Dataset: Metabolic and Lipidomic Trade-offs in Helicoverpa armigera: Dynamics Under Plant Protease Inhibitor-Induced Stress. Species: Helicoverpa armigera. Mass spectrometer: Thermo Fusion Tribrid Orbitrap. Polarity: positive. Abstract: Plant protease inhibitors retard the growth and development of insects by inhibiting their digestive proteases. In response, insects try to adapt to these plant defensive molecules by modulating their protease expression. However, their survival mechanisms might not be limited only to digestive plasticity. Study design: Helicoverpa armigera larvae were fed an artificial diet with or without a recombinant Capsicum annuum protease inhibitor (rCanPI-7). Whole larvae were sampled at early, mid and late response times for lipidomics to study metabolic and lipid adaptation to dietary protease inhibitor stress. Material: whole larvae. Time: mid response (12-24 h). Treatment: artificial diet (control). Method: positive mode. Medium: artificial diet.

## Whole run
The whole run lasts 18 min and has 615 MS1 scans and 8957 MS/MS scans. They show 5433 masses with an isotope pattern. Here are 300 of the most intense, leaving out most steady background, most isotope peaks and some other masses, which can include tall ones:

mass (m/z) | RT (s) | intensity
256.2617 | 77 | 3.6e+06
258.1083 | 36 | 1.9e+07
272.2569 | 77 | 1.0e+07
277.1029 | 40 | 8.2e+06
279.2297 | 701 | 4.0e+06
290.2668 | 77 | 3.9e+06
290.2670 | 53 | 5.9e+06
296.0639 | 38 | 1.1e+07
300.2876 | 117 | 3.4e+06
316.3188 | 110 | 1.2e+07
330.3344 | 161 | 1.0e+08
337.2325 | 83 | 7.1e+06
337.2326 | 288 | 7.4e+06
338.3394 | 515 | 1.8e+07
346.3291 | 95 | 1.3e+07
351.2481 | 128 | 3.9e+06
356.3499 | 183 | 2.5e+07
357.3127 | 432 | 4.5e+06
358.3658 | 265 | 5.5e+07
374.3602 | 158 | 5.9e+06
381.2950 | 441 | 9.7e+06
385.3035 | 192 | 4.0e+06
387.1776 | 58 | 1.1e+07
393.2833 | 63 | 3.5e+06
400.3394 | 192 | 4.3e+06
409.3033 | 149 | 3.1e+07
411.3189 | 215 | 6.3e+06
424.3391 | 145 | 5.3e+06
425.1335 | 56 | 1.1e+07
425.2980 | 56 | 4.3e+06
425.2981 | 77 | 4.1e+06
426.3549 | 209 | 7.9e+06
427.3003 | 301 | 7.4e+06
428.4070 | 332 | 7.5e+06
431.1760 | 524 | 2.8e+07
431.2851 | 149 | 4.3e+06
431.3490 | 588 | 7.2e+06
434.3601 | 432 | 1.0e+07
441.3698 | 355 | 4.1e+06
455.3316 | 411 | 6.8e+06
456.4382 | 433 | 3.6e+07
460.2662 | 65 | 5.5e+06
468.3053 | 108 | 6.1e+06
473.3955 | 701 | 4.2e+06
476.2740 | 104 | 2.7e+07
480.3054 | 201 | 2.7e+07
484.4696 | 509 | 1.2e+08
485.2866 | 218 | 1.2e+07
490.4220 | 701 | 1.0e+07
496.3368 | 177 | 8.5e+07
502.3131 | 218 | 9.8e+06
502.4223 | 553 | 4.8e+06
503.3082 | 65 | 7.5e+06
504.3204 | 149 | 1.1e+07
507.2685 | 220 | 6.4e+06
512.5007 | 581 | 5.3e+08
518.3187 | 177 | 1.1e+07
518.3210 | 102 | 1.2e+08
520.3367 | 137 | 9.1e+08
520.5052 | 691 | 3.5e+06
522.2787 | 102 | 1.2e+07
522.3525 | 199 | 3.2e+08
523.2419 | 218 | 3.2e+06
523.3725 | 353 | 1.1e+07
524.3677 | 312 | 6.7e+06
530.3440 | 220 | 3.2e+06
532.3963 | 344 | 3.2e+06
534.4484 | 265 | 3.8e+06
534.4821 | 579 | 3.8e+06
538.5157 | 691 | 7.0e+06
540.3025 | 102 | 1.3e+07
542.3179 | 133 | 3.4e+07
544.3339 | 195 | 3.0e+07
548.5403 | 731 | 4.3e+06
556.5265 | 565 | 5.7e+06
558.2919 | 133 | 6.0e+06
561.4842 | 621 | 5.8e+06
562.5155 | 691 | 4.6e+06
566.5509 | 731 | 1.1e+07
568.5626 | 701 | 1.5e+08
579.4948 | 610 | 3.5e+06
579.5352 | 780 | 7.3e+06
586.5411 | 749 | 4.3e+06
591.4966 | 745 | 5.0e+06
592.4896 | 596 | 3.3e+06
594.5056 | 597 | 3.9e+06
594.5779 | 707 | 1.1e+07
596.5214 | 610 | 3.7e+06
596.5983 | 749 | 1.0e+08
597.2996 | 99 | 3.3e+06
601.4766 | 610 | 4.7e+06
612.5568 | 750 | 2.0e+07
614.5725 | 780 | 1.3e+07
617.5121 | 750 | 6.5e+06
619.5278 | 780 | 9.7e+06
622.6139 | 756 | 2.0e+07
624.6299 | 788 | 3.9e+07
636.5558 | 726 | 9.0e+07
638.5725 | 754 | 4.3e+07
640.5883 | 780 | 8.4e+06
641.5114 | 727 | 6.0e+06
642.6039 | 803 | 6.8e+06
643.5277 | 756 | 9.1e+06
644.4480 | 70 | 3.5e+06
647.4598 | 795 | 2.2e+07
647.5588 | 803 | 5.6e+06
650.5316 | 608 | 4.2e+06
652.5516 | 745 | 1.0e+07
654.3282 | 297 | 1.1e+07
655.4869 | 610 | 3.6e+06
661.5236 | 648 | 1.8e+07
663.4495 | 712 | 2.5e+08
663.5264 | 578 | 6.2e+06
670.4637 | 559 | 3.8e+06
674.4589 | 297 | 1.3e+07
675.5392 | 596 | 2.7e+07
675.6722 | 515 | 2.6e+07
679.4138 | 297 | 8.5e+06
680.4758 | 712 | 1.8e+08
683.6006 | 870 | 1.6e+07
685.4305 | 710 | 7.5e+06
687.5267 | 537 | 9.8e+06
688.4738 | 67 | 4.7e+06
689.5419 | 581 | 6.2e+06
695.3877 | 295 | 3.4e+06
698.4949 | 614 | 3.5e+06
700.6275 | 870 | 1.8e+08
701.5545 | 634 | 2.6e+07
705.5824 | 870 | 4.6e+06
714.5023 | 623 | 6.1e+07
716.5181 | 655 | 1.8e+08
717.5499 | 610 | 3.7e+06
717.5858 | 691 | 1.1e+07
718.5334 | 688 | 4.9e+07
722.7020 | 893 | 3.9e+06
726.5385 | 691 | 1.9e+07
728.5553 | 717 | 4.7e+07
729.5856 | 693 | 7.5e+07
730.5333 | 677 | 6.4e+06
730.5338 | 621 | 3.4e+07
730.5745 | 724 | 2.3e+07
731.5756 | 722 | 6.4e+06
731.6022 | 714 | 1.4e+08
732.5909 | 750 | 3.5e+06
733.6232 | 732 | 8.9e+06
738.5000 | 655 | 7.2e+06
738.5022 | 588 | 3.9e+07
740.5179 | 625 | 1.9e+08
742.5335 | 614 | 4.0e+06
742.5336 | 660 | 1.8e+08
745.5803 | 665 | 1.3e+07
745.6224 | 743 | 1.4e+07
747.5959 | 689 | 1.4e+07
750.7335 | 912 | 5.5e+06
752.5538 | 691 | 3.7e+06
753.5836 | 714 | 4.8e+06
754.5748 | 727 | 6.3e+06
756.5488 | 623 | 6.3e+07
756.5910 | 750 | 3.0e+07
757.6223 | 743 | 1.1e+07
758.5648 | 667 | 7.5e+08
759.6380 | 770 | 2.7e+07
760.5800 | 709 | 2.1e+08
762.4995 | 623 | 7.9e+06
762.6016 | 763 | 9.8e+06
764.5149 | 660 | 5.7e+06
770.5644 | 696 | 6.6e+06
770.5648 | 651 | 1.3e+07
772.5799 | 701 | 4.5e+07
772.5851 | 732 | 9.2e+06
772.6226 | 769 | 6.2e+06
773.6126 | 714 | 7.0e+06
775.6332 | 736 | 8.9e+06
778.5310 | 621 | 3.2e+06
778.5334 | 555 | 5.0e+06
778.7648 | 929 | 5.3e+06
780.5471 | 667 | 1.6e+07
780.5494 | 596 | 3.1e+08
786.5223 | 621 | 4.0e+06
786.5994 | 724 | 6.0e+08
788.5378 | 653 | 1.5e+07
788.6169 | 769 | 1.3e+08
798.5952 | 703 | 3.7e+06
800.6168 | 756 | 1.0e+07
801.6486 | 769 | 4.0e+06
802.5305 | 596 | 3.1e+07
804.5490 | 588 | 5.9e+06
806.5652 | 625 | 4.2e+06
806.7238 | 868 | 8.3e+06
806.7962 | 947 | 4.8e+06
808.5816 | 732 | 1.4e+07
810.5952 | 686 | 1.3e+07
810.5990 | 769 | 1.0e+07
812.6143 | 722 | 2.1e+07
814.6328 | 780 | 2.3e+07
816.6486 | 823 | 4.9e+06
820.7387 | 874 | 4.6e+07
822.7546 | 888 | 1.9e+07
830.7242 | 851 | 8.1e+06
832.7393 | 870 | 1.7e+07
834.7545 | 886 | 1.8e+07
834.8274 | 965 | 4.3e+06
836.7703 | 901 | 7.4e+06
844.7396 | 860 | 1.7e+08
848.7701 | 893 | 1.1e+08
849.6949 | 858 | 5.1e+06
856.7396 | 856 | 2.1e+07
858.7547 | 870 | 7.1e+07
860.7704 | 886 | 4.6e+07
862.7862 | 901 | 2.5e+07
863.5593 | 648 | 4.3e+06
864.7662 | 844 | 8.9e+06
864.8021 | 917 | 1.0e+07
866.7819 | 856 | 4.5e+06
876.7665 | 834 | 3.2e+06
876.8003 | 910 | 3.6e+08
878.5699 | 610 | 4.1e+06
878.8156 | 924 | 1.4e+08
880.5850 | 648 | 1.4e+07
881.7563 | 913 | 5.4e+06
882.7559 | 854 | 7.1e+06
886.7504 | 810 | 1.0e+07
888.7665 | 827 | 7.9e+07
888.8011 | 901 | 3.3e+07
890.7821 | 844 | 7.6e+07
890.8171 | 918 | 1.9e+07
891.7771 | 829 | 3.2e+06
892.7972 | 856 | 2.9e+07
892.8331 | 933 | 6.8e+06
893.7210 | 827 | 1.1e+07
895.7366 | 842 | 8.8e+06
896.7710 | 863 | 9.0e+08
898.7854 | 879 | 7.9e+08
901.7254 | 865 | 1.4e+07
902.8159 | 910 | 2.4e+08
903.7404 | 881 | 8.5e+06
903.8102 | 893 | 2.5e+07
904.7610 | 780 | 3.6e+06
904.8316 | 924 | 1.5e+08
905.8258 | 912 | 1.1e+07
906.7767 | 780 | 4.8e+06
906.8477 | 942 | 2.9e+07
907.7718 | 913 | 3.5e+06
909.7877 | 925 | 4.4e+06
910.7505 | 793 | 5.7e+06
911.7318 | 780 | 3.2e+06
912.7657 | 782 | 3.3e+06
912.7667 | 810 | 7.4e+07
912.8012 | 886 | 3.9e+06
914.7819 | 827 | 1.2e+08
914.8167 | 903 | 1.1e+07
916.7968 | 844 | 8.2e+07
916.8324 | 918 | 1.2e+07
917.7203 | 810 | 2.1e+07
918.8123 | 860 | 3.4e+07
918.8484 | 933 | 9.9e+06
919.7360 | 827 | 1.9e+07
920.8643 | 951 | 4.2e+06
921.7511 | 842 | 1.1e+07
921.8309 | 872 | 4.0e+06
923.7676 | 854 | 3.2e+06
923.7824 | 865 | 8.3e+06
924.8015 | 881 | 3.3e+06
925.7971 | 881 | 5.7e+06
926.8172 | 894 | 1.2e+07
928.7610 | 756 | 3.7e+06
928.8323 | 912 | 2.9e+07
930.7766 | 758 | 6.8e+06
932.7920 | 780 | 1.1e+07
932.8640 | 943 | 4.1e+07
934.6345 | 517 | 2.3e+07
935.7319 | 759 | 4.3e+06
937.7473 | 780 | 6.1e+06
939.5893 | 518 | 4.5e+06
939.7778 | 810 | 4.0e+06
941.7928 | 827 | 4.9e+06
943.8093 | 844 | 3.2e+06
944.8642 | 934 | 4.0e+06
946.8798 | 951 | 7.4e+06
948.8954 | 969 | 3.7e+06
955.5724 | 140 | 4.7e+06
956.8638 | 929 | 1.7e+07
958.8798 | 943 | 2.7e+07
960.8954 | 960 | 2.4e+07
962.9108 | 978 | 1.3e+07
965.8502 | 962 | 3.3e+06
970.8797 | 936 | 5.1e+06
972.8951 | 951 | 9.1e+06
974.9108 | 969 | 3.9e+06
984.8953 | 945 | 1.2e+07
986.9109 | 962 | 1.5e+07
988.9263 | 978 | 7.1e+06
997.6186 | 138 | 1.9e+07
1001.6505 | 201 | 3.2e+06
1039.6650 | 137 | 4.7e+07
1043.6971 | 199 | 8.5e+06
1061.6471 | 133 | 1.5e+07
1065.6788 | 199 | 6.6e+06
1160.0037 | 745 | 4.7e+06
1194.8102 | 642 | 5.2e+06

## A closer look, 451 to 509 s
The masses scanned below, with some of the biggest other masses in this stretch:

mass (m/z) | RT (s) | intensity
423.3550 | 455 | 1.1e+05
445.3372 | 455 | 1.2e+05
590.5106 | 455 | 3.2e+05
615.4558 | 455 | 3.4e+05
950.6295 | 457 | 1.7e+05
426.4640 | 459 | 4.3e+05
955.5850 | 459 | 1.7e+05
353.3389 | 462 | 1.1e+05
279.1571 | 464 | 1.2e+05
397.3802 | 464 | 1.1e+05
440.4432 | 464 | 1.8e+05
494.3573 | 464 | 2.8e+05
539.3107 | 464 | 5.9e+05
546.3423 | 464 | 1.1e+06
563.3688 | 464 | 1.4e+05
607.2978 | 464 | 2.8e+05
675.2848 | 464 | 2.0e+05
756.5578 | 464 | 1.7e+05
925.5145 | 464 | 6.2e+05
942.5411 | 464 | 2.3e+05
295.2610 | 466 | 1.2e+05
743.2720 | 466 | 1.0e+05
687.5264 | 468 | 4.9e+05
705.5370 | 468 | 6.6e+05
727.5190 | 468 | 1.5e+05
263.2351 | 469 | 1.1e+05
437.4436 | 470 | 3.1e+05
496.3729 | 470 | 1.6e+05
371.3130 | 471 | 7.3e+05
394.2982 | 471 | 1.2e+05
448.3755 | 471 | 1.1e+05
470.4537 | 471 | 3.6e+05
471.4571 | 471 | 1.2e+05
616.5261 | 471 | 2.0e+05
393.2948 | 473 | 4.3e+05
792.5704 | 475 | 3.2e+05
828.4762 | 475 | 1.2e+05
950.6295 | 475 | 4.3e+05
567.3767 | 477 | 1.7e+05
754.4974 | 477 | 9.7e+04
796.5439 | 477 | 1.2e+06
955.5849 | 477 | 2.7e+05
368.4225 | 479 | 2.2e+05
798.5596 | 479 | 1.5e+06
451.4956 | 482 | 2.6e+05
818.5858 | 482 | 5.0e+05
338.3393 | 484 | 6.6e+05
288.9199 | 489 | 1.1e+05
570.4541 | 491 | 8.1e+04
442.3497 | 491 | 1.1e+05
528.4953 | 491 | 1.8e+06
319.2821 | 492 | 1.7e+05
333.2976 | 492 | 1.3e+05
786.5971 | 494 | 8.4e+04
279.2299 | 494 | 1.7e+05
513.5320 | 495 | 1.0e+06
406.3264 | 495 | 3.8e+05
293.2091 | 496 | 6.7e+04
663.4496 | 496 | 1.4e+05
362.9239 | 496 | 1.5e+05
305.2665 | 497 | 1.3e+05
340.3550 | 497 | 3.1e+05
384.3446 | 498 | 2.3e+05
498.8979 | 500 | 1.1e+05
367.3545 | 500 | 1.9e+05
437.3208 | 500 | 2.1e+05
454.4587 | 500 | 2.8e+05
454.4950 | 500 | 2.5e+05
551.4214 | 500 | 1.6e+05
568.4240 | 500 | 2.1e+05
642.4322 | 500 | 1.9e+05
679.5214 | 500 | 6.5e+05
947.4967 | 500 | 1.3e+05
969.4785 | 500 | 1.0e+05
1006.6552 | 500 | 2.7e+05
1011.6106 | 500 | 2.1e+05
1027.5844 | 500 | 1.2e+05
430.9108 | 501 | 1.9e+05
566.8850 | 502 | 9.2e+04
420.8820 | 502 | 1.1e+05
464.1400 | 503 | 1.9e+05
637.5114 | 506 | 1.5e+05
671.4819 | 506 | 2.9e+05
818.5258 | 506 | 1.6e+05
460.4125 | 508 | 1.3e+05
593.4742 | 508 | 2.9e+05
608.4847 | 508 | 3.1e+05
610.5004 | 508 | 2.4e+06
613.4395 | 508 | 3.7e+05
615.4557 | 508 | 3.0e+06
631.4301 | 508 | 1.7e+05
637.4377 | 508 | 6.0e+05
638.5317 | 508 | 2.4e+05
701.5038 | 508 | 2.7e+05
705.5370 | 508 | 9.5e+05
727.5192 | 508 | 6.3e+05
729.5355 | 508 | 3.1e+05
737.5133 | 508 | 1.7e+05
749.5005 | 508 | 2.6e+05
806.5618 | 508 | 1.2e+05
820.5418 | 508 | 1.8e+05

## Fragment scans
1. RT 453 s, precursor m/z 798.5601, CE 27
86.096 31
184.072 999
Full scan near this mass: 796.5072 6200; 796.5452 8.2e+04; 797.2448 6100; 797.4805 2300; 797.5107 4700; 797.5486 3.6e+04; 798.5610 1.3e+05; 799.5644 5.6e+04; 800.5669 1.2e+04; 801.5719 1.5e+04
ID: Likely formula C44H80NO9P ([M+H]+, ion C44H81NO9P+).
Peak formulas, by exact mass: m/z 184.072 C5H15NO4P+

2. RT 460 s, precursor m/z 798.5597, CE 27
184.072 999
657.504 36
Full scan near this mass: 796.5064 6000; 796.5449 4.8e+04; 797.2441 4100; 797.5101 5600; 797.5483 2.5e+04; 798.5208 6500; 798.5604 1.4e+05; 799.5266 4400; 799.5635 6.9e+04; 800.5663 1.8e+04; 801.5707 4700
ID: Likely formula C44H80NO9P ([M+H]+, ion C44H81NO9P+).
Peak formulas, by exact mass: m/z 184.072 C5H15NO4P+

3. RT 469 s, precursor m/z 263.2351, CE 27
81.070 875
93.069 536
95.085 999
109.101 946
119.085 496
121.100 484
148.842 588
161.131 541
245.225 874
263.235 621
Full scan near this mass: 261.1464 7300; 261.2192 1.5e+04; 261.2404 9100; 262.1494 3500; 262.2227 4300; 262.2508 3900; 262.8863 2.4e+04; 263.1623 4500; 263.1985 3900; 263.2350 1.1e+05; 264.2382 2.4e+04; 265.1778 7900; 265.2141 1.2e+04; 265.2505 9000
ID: Composition C18H31O+; not identified further. A better scan would help confirm this.
Peak formulas, by exact mass: m/z 81.070 C6H9+ | m/z 93.069 C7H9+ | m/z 95.085 C7H11+ | m/z 109.101 C8H13+ | m/z 119.085 C9H11+ | m/z 121.100 C9H13+ | m/z 161.131 C12H17+ | m/z 245.225 C18H29+ (H2O lost) | m/z 263.235 C18H31O+ (precursor)

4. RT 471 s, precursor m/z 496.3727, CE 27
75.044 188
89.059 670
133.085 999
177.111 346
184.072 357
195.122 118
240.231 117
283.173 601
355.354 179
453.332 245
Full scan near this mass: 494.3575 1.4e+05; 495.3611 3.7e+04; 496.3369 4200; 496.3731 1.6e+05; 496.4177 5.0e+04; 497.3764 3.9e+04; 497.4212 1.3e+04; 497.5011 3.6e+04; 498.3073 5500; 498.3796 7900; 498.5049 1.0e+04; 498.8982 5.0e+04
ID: Composition C25H55NO6P+; not identified further.
Peak formulas, by exact mass: m/z 75.044 C3H7O2+ | m/z 184.072 C5H15NO4P+ | m/z 240.231 C15H30NO+ | m/z 355.354 C23H47O2+ | m/z 453.332 C23H50O6P+ (C2H5N lost)

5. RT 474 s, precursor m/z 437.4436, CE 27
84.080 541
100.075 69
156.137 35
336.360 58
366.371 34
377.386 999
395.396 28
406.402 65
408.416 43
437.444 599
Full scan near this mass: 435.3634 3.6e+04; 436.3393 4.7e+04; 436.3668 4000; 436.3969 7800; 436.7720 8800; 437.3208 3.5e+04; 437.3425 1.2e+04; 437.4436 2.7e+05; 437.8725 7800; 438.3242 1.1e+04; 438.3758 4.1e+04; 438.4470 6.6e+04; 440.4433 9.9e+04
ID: Composition C28H57N2O+; not identified further.
Peak formulas, by exact mass: m/z 84.080 C5H10N+ | m/z 100.075 C5H10NO+ | m/z 336.360 C23H46N+ | m/z 377.386 C25H49N2+ (C3H8O lost) | m/z 406.402 C27H52NO+ (CH5N lost) | m/z 408.416 C27H54NO+ (CH3N lost) | m/z 437.444 C28H57N2O+ (precursor)

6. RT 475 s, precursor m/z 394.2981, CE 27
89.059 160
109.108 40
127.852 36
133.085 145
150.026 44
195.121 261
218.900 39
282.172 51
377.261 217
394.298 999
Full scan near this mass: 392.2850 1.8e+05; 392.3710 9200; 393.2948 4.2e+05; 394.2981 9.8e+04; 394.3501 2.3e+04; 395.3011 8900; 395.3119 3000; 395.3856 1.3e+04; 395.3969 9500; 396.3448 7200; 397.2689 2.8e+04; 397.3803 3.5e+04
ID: Ion formula probably C22H42NaO4+. What was isolated is the M+1 isotope of that ion.

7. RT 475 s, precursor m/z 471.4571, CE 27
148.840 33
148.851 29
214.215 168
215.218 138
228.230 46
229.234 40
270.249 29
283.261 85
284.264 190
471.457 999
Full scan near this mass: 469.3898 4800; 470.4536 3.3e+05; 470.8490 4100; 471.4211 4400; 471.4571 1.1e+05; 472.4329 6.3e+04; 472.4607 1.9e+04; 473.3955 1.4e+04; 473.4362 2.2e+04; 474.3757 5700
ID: Ion formula probably C29H60NO3+. What was isolated is the M+1 isotope of that ion.

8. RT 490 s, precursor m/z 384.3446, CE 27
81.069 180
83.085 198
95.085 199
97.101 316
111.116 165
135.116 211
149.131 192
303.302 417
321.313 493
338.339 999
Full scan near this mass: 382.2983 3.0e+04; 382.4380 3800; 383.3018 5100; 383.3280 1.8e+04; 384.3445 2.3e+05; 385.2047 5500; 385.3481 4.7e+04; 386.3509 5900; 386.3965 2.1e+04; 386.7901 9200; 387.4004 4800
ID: Likely formula C23H45NO3 ([M+H]+, ion C23H46NO3+).
Peak formulas, by exact mass: m/z 81.069 C6H9+ | m/z 83.085 C6H11+ | m/z 95.085 C7H11+ | m/z 97.101 C7H13+ | m/z 111.116 C8H15+ | m/z 135.116 C10H15+ | m/z 149.131 C11H17+ | m/z 303.302 C22H39+ | m/z 321.313 C22H41O+ (CH5NO2 lost) | m/z 338.339 C22H44NO+ (CH2O2 lost)
Chance of each structure for C23H45NO3 [M+H]+: 23-amino-23-oxotricosanoic acid, NC(=O)CCCCCCCCCCCCCCCCCCCCCC(=O)O, p=0.13 | something else, p=0.87

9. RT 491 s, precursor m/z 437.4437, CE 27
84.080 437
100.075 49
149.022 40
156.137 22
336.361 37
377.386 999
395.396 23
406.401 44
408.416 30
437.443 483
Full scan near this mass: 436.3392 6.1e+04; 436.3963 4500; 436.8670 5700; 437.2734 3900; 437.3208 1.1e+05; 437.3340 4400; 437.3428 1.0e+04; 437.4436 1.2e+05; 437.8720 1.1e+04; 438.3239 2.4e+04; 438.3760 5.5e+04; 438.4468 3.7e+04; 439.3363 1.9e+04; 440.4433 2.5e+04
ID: Composition C28H57N2O+; not identified further.
Peak formulas, by exact mass: m/z 84.080 C5H10N+ | m/z 100.075 C5H10NO+ | m/z 377.386 C25H49N2+ (C3H8O lost) | m/z 406.401 C27H52NO+ (CH5N lost) | m/z 437.443 C28H57N2O+ (precursor)

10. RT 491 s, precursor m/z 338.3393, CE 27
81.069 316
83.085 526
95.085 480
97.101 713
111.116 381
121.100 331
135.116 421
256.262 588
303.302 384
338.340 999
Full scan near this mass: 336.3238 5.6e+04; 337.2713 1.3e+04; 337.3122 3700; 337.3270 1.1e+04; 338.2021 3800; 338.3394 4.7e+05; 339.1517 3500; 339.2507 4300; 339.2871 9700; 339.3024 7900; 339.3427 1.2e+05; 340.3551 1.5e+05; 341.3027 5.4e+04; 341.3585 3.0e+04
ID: Composition C22H44NO+; not identified further. Likely class: Fatty Acyls. May be an in-source fragment.
Peak formulas, by exact mass: m/z 81.069 C6H9+ | m/z 83.085 C6H11+ | m/z 95.085 C7H11+ | m/z 97.101 C7H13+ | m/z 111.116 C8H15+ | m/z 121.100 C9H13+ | m/z 135.116 C10H15+ | m/z 256.262 C16H34NO+ (C6H10 lost) | m/z 303.302 C22H39+ (H2O + NH3 lost) | m/z 338.340 C22H44NO+ (precursor)

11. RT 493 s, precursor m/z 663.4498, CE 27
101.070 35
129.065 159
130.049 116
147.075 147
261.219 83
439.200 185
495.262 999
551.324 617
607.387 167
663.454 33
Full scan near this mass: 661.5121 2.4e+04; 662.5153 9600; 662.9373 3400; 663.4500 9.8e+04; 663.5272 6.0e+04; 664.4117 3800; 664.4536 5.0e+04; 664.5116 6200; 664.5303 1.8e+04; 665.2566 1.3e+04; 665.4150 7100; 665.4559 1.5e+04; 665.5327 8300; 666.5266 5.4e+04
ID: [M+H]+ of C42H63O4P; probably Tris(2,4-di-tert-butylphenyl)phosphate, CC(C)(C)c1ccc(OP(=O)(Oc2ccc(C(C)(C)C)cc2C(C)(C)C)Oc2ccc(C(C)(C)C)cc2C(C)(C)C)c(C(C)(C)C)c1 or a near isomer. Likely class: Organic phosphoric acids and derivatives.
Peak formulas, by exact mass: m/z 261.219 C18H29O+ | m/z 439.200 C26H32O4P+ | m/z 495.262 C30H40O4P+ | m/z 551.324 C34H48O4P+ | m/z 607.387 C38H56O4P+ (C4H8 lost) | m/z 663.454 C42H64O4P+ (precursor)
Chance of each structure for C42H63O4P [M+H]+: Tris(2,4-di-tert-butylphenyl)phosphate, CC(C)(C)c1ccc(OP(=O)(Oc2ccc(C(C)(C)C)cc2C(C)(C)C)Oc2ccc(C(C)(C)C)cc2C(C)(C)C)c(C(C)(C)C)c1, p=0.39 | tris(3,5-ditert-butylphenyl) phosphate, CC(C)(C)c1cc(OP(=O)(Oc2cc(C(C)(C)C)cc(C(C)(C)C)c2)Oc2cc(C(C)(C)C)cc(C(C)(C)C)c2)cc(C(C)(C)C)c1, p=0.04 | something else, p=0.57

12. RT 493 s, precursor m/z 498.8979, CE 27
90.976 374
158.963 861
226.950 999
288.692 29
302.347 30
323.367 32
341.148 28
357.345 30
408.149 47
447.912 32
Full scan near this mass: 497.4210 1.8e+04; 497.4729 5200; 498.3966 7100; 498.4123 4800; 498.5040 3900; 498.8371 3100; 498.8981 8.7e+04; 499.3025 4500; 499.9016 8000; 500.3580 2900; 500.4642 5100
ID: Reads as salt cluster ion.

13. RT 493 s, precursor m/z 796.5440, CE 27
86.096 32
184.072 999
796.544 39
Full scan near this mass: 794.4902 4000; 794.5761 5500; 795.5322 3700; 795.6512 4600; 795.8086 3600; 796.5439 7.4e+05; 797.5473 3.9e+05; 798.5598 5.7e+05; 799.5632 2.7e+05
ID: Likely formula C44H78NO9P ([M+H]+, ion C44H79NO9P+). Likely class: Glycerophospholipids.
Peak formulas, by exact mass: m/z 184.072 C5H15NO4P+ | m/z 796.544 C44H79NO9P+ (precursor)

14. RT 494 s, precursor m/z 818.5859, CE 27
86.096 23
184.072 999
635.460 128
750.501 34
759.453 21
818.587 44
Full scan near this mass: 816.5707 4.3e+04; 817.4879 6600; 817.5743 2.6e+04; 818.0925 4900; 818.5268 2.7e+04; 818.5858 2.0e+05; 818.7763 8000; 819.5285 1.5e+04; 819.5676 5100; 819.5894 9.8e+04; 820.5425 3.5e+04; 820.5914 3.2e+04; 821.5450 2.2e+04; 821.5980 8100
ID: Likely the lipid PC 36:2;O2 (C44H84NO10P, [M+H]+). A better scan would help confirm this.
Peak formulas, by exact mass: m/z 184.072 C5H15NO4P+ | m/z 635.460 C34H68O8P+ | m/z 818.587 C44H85NO10P+ (precursor)

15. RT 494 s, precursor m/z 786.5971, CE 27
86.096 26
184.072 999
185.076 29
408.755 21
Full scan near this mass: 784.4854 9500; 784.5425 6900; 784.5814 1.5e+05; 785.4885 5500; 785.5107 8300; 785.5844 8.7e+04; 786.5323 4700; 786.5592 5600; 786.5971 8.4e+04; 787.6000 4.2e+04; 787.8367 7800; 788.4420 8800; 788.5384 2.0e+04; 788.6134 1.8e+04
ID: PC 36:2, C44H84NO8P, [M+H]+; phosphatidylcholine by its class-specific fragments.
Peak formulas, by exact mass: m/z 184.072 C5H15NO4P+

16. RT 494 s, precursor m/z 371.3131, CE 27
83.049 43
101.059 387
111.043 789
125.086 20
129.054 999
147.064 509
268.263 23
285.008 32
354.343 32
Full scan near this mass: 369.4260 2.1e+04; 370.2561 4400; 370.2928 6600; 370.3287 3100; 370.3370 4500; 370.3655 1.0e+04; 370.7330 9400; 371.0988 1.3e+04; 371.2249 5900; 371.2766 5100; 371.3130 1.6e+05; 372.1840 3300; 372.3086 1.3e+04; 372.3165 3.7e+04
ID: Di(2-ethylhexyl) adipate, C22H42O4, [M+H]+, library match (level 2). SMILES CCCCC(CC)COC(=O)CCCCC(=O)OCC(CC)CCCC.
Peak formulas, by exact mass: m/z 83.049 C5H7O+ | m/z 101.059 C5H9O2+ | m/z 111.043 C6H7O2+ | m/z 129.054 C6H9O3+ | m/z 147.064 C6H11O4+

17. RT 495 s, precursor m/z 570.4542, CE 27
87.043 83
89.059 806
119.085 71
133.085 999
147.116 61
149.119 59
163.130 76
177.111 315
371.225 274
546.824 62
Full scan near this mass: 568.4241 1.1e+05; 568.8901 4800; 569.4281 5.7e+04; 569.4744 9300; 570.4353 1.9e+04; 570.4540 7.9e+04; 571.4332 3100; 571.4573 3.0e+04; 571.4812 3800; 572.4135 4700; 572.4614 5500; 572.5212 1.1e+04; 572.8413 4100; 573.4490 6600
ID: Likely formula C29H60O9 ([M+NH4]+, ion C29H64NO9+).
Peak formulas, by exact mass: m/z 87.043 C4H7O2+ | m/z 89.059 C4H9O2+ | m/z 119.085 C9H11+ | m/z 133.085 C6H13O3+ | m/z 147.116 C11H15+ | m/z 177.111 C8H17O4+ | m/z 371.225 C16H35O9+
Chance of each structure for C29H60O9 [M+NH4]+: CCCCCCCCCCCC(C)OCCOCCOCCOCCOCCOCCOCCOCCO, p=0.26 | CCCCCCCCCCCCCOCCOCCOCCOCCOCCOCCOCCOCCO, p=0.14 | CCCCCCCCCCC(CC)OCCOCCOCCOCCOCCOCCOCCOCCO (in silico), p=0.04 | CCCCCCC(CCCCCC)OCCOCCOCCOCCOCCOCCOCCOCCO (in silico), p=0.03 | something else, p=0.53

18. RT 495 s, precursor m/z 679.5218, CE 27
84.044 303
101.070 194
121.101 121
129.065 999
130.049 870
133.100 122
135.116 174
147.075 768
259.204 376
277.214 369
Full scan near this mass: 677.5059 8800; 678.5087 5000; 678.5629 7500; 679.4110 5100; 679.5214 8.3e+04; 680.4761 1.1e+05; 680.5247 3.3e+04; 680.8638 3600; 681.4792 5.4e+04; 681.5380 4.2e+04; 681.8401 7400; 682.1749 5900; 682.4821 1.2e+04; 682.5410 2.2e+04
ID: By mass alone: 101.070 C4H9N2O+.

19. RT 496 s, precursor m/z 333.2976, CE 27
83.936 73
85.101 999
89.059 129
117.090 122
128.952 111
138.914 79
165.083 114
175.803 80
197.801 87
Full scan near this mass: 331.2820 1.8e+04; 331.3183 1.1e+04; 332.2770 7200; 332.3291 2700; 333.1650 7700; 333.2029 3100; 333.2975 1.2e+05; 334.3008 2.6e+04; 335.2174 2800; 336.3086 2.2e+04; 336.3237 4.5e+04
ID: Ion formula probably C19H41O4+. A better scan would help confirm this.
Peak formulas, by exact mass: m/z 85.101 C6H13+ | m/z 117.090 C6H13O2+

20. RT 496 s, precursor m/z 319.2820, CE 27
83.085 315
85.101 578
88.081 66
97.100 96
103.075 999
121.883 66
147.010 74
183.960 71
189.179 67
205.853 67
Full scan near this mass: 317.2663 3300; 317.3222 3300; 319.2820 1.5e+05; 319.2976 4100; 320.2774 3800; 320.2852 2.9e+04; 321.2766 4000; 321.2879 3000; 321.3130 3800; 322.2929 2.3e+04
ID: Likely formula C18H38O4 ([M+H]+, ion C18H39O4+). Likely class: Organooxygen compounds.
Peak formulas, by exact mass: m/z 83.085 C6H11+ | m/z 85.101 C6H13+ | m/z 97.100 C7H13+ | m/z 103.075 C5H11O2+
Chance of each structure for C18H38O4 [M+H]+: 1-[2-[2-(2-methoxyethoxy)ethoxy]ethoxy]undecane, CCCCCCCCCCCOCCOCCOCCOC, p=0.11 | something else, p=0.89

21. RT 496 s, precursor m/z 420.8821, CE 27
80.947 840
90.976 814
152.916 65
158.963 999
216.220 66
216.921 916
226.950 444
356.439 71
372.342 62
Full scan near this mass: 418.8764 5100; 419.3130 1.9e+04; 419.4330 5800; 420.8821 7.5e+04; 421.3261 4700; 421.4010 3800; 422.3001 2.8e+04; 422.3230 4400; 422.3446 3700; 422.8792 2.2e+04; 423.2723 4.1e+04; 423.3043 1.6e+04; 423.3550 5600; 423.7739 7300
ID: Reads as inorganic or metal-containing ion.

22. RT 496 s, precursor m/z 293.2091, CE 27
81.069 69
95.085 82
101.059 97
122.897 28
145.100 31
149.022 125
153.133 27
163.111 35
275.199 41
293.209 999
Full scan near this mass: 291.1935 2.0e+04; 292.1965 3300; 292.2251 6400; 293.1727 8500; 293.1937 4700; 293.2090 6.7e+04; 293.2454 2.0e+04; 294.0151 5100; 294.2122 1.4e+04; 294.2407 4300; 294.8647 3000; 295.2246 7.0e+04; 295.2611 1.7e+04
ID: Ion formula probably C18H29O3+. A better scan would help confirm this.
Peak formulas, by exact mass: m/z 81.069 C6H9+ | m/z 95.085 C7H11+ | m/z 101.059 C5H9O2+ | m/z 145.100 C11H13+ | m/z 163.111 C11H15O+ | m/z 275.199 C18H27O2+ (H2O lost) | m/z 293.209 C18H29O3+ (precursor)

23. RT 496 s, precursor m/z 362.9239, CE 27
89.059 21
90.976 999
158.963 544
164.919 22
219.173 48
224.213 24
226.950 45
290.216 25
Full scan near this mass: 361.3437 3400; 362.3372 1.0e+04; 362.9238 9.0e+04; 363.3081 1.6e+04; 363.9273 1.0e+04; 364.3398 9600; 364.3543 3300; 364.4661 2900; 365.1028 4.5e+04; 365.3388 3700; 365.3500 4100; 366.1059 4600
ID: Reads as salt cluster ion.

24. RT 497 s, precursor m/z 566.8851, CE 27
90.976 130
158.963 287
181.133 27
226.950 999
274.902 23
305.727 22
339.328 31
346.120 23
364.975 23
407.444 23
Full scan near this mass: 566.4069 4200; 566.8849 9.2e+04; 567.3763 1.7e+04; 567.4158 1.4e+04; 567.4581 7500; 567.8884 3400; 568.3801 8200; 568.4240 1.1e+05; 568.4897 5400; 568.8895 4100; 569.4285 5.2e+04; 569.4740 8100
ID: Reads as salt cluster ion.

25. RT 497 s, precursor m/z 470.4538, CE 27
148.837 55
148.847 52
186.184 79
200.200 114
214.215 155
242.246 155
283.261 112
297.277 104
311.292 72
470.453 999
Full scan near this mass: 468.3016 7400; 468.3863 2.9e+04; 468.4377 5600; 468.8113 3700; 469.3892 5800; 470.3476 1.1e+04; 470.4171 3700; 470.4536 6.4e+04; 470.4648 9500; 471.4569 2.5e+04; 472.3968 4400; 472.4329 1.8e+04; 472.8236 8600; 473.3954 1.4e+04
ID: Formula candidates: C29H60NO3+, score 0.29.

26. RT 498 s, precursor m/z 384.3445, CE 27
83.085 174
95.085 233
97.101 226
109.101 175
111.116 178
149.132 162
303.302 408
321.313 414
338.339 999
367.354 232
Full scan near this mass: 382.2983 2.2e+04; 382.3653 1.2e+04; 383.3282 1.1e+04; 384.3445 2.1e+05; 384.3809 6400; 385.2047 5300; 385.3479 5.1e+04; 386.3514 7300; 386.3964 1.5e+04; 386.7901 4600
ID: Likely formula C23H45NO3 ([M+H]+, ion C23H46NO3+).
Peak formulas, by exact mass: m/z 83.085 C6H11+ | m/z 95.085 C7H11+ | m/z 97.101 C7H13+ | m/z 109.101 C8H13+ | m/z 111.116 C8H15+ | m/z 149.132 C11H17+ | m/z 303.302 C22H39+ | m/z 321.313 C22H41O+ (CH5NO2 lost) | m/z 338.339 C22H44NO+ (CH2O2 lost)
Chance of each structure for C23H45NO3 [M+H]+: 23-amino-23-oxotricosanoic acid, NC(=O)CCCCCCCCCCCCCCCCCCCCCC(=O)O, p=0.14 | something else, p=0.86

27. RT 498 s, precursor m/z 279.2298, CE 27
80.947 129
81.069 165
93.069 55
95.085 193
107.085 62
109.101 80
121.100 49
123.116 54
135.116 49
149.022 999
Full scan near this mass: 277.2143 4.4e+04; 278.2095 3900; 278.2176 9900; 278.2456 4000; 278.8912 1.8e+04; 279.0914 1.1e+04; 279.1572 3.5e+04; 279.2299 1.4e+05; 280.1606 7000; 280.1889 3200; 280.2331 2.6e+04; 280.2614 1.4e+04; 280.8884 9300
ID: Composition C18H31O2+; not identified further. Much of the strong signal is not assigned to this ion.

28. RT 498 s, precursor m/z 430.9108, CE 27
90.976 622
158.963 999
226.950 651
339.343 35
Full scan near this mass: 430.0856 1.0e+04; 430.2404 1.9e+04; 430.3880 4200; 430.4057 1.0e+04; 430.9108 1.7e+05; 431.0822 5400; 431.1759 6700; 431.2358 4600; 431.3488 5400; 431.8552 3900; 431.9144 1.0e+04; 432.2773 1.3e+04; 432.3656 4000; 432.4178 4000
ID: Reads as salt cluster ion.

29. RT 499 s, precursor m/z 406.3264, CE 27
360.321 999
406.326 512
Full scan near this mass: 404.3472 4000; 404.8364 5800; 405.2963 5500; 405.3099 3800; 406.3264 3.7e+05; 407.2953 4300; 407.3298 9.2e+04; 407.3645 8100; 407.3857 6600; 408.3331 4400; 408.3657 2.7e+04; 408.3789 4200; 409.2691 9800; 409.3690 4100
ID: Ion formula probably C23H45NNaO3+.
Peak formulas, by exact mass: m/z 360.321 C22H43NNaO+ (CH2O2 lost) | m/z 406.326 C23H45NNaO3+ (precursor)
Chance of each structure for C23H45NO3 [M+Na]+: Serinolamide A, CCCCCCCCCCCCCC=CCCC(=O)N(C)C(CO)COC, p=0.17 | something else, p=0.83

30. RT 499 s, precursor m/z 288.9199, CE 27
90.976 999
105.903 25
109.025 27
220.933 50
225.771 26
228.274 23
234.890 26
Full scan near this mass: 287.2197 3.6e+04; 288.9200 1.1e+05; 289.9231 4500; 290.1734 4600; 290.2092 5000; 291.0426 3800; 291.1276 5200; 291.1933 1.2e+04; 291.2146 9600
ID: Reads as inorganic or metal-containing ion.

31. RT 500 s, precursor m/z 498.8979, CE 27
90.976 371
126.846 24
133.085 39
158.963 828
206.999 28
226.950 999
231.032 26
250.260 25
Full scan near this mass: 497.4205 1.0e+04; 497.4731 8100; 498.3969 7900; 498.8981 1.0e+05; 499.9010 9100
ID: Reads as salt cluster ion.

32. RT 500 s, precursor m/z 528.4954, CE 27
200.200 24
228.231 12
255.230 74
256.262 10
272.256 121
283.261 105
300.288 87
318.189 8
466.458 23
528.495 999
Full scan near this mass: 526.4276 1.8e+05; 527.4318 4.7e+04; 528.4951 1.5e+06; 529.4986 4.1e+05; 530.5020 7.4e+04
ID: Ion formula probably C32H66NO4+.
Peak formulas, by exact mass: m/z 200.200 C12H26NO+ | m/z 228.231 C14H30NO+ | m/z 255.230 C16H31O2+ | m/z 256.262 C16H34NO+ | m/z 272.256 C16H34NO2+ | m/z 283.261 C18H35O2+ | m/z 300.288 C18H38NO2+ | m/z 466.458 C30H60NO2+ (C2H6O2 lost) | m/z 528.495 C32H66NO4+ (precursor)
Chance of each structure for C32H65NO4 [M+H]+: CCCCCCCCCCCCCCCC(=O)OCCN(CCCCCCCCCC)CCOCCO (in silico), p=0.10 | something else, p=0.90

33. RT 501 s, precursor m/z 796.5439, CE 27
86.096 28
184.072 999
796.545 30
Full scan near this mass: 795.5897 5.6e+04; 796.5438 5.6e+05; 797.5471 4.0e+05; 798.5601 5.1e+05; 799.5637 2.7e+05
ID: Likely formula C44H78NO9P ([M+H]+, ion C44H79NO9P+). Likely class: Glycerophospholipids.
Peak formulas, by exact mass: m/z 184.072 C5H15NO4P+ | m/z 796.545 C44H79NO9P+ (precursor)

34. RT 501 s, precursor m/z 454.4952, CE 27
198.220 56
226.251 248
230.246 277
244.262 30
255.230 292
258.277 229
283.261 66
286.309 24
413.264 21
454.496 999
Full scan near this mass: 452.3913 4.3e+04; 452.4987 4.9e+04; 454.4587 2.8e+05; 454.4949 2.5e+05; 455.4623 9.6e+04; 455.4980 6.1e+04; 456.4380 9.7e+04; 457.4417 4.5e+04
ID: Ion formula probably C30H64NO+. The spectrum may be mixed.
Peak formulas, by exact mass: m/z 198.220 C13H28N+ | m/z 226.251 C15H32N+ | m/z 230.246 C14H32NO+ | m/z 244.262 C15H34NO+ | m/z 258.277 C16H36NO+ | m/z 286.309 C18H40NO+ | m/z 454.496 C30H64NO+ (precursor)
Chance of each structure for C30H63NO [M+H]+: N-hexadecyl-N-tetradecylhydroxylamine, CCCCCCCCCCCCCCCCN(O)CCCCCCCCCCCCCC, p=0.06 | CCCCCCCCCCCCCCC[NH+]([O-])CCCCCCCCCCCCCCC (in silico), p=0.05 | something else, p=0.89

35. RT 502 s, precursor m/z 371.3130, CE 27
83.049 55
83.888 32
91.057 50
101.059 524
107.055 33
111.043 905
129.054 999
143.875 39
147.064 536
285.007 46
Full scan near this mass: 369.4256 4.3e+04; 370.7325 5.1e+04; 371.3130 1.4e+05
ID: Level 2: Di(2-ethylhexyl) adipate | C22H42O4 | [M+H]+ | CCCCC(CC)COC(=O)CCCCC(=O)OCC(CC)CCCC.
Peak formulas, by exact mass: m/z 83.049 C5H7O+ | m/z 101.059 C5H9O2+ | m/z 111.043 C6H7O2+ | m/z 129.054 C6H9O3+ | m/z 147.064 C6H11O4+

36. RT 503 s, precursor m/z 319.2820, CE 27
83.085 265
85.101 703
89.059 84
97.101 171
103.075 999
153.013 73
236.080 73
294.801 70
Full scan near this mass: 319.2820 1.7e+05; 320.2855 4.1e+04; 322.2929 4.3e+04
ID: Likely formula C18H38O4 ([M+H]+, ion C18H39O4+).
Peak formulas, by exact mass: m/z 83.085 C6H11+ | m/z 85.101 C6H13+ | m/z 97.101 C7H13+ | m/z 103.075 C5H11O2+
Chance of each structure for C18H38O4 [M+H]+: 1-[2-[2-(2-methoxyethoxy)ethoxy]ethoxy]undecane, CCCCCCCCCCCOCCOCCOCCOC, p=0.11 | something else, p=0.89

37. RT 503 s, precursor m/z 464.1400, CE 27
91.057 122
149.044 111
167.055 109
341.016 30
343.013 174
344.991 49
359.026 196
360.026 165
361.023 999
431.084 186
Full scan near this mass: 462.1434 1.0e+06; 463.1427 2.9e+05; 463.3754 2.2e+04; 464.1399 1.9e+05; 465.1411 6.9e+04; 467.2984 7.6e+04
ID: No annotation.

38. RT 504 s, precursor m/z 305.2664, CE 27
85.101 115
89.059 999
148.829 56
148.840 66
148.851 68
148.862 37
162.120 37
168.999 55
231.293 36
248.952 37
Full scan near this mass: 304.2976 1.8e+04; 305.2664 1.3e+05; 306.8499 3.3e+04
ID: Likely formula C17H36O4 ([M+H]+, ion C17H37O4+). Likely class: Organooxygen compounds. A better scan would help confirm this.
Peak formulas, by exact mass: m/z 85.101 C6H13+
Chance of each structure for C17H36O4 [M+H]+: CCCCCCCCCCOCCOCCOCC(C)O (in silico), p=0.14 | something else, p=0.86

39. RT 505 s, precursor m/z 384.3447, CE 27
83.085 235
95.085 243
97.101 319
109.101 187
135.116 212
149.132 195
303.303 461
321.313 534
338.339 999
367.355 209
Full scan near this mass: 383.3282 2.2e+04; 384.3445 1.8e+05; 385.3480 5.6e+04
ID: Likely formula C23H45NO3 ([M+H]+, ion C23H46NO3+).
Peak formulas, by exact mass: m/z 83.085 C6H11+ | m/z 95.085 C7H11+ | m/z 97.101 C7H13+ | m/z 109.101 C8H13+ | m/z 135.116 C10H15+ | m/z 149.132 C11H17+ | m/z 303.303 C22H39+ | m/z 321.313 C22H41O+ (CH5NO2 lost) | m/z 338.339 C22H44NO+ (CH2O2 lost)
Chance of each structure for C23H45NO3 [M+H]+: 23-amino-23-oxotricosanoic acid, NC(=O)CCCCCCCCCCCCCCCCCCCCCC(=O)O, p=0.14 | something else, p=0.86

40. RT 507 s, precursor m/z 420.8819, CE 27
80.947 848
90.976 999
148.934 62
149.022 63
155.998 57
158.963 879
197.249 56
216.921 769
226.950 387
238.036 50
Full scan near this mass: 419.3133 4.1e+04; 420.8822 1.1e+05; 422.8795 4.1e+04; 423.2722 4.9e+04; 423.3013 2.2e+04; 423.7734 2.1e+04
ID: Reads as inorganic or metal-containing ion.

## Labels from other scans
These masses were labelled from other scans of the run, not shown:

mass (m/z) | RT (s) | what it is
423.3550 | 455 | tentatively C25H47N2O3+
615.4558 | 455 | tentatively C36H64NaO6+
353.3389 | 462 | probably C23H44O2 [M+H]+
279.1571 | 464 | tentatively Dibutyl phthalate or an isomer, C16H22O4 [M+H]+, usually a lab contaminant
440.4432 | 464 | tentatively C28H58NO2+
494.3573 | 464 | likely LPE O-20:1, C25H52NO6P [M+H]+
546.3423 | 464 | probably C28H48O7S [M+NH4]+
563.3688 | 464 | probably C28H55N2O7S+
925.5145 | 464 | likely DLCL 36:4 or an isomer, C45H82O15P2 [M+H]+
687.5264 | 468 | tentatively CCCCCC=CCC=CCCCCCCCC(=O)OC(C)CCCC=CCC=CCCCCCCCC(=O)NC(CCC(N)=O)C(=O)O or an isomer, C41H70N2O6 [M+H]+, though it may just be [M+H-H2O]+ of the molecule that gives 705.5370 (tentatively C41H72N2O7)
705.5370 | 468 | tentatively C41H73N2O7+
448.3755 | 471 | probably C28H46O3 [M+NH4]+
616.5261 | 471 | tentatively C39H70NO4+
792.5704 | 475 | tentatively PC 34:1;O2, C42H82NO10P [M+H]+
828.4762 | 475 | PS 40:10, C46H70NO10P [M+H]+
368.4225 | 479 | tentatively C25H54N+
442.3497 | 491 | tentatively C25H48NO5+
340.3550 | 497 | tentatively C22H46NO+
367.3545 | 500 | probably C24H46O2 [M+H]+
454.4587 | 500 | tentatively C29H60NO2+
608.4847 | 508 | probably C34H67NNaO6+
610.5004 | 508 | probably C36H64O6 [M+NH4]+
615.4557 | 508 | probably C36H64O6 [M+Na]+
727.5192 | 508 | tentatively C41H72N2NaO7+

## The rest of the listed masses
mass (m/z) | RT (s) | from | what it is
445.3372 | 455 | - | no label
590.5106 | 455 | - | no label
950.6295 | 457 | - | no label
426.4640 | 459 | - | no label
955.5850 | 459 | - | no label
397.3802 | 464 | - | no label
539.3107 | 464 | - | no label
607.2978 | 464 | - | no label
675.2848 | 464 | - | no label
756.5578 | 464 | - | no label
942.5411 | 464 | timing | probably [M+NH4]+ of the molecule that gives 925.5145 (likely DLCL 36:4 or an isomer)
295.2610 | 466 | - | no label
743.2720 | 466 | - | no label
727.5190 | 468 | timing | probably [M+Na]+ of the molecule that gives 705.5370 (tentatively C41H72N2O7)
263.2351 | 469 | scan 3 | probably C18H31O+
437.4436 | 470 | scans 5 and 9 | C28H57N2O+
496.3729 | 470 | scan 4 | C25H55NO6P+
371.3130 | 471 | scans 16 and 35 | putatively Di(2-ethylhexyl) adipate, C22H42O4 [M+H]+, usually a lab contaminant
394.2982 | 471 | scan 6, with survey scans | probably an isotope peak of 393.2948
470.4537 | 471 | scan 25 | no label
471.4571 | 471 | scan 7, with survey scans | probably an isotope peak of 470.4537
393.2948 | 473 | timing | probably [M+Na]+ of the molecule that gives 371.3130 (putatively Di(2-ethylhexyl) adipate), usually a lab contaminant
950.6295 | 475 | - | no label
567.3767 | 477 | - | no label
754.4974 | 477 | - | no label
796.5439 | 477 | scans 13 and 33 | probably C44H78NO9P [M+H]+
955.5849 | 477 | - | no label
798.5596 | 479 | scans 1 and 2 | probably C44H80NO9P [M+H]+
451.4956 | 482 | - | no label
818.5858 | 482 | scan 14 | likely PC 36:2;O2, C44H84NO10P [M+H]+
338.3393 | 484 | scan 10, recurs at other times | C22H44NO+ (perhaps background, or a peak's tail)
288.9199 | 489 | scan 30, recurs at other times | probably an inorganic or metal-containing ion (perhaps background, or a peak's tail)
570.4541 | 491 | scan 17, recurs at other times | probably C29H60O9 [M+NH4]+ (perhaps background, or a peak's tail)
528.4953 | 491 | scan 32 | tentatively C32H66NO4+
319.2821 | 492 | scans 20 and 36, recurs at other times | probably C18H38O4 [M+H]+ (perhaps background, or a peak's tail)
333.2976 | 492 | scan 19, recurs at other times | tentatively C19H41O4+ (perhaps background, or a peak's tail)
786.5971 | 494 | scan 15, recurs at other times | PC 36:2, C44H84NO8P [M+H]+ (perhaps background, or a peak's tail)
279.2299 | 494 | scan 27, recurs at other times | probably C18H31O2+ (the spectrum may be mixed) (perhaps background, or a peak's tail)
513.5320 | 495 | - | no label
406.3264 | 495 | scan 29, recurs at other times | tentatively C23H45NNaO3+ (perhaps background, or a peak's tail)
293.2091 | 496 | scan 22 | tentatively C18H29O3+
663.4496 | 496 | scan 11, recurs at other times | likely Tris(2,4-di-tert-butylphenyl)phosphate or an isomer, C42H63O4P [M+H]+, usually a lab contaminant (perhaps background, or a peak's tail)
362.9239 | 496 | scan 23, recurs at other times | probably a salt cluster ion (perhaps background, or a peak's tail)
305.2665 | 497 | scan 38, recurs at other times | probably C17H36O4 [M+H]+ (perhaps background, or a peak's tail)
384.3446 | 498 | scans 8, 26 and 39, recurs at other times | probably C23H45NO3 [M+H]+ (perhaps background, or a peak's tail)
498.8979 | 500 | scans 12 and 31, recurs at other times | probably a salt cluster ion (perhaps background, or a peak's tail)
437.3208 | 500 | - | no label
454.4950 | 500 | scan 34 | tentatively C30H64NO+ (the spectrum may be mixed)
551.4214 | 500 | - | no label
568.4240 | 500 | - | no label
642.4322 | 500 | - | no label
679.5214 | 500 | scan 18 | no label
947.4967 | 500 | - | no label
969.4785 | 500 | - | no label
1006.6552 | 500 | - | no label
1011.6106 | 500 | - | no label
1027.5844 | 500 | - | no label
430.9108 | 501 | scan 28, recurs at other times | probably a salt cluster ion (perhaps background, or a peak's tail)
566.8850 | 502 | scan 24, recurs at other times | probably a salt cluster ion (perhaps background, or a peak's tail)
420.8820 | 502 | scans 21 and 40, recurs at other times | probably an inorganic or metal-containing ion (perhaps background, or a peak's tail)
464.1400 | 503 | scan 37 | no label
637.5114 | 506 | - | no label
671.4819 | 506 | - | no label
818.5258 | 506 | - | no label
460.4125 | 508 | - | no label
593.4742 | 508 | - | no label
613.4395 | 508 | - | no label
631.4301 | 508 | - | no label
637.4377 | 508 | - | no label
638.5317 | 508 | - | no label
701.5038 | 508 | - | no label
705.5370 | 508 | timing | probably [M+H]+ of the molecule that gives 727.5192 (tentatively C41H72N2O7)
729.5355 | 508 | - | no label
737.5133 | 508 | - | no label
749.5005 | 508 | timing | probably [M+2Na-H]+ of the molecule that gives 727.5192 (tentatively C41H72N2O7)
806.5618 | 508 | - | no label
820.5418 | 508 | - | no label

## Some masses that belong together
- At 464 s, 2 masses probably come from one molecule, likely DLCL 36:4 or an isomer (C45H82O15P2): 925.5145 [M+H]+ and 942.5411 [M+NH4]+.
- At 468 s, 2 masses probably come from one molecule, C41H72N2O7: 705.5370 [M+H]+ and 727.5190 [M+Na]+.
- At 471 s, 2 masses probably come from one molecule, putatively Di(2-ethylhexyl) adipate (C22H42O4), usually a lab contaminant: 371.3130 [M+H]+ and 393.2948 [M+Na]+.
- At 508 s, 3 masses probably come from one molecule, C41H72N2O7: 727.5192 [M+Na]+, 705.5370 [M+H]+ and 749.5005 [M+2Na-H]+.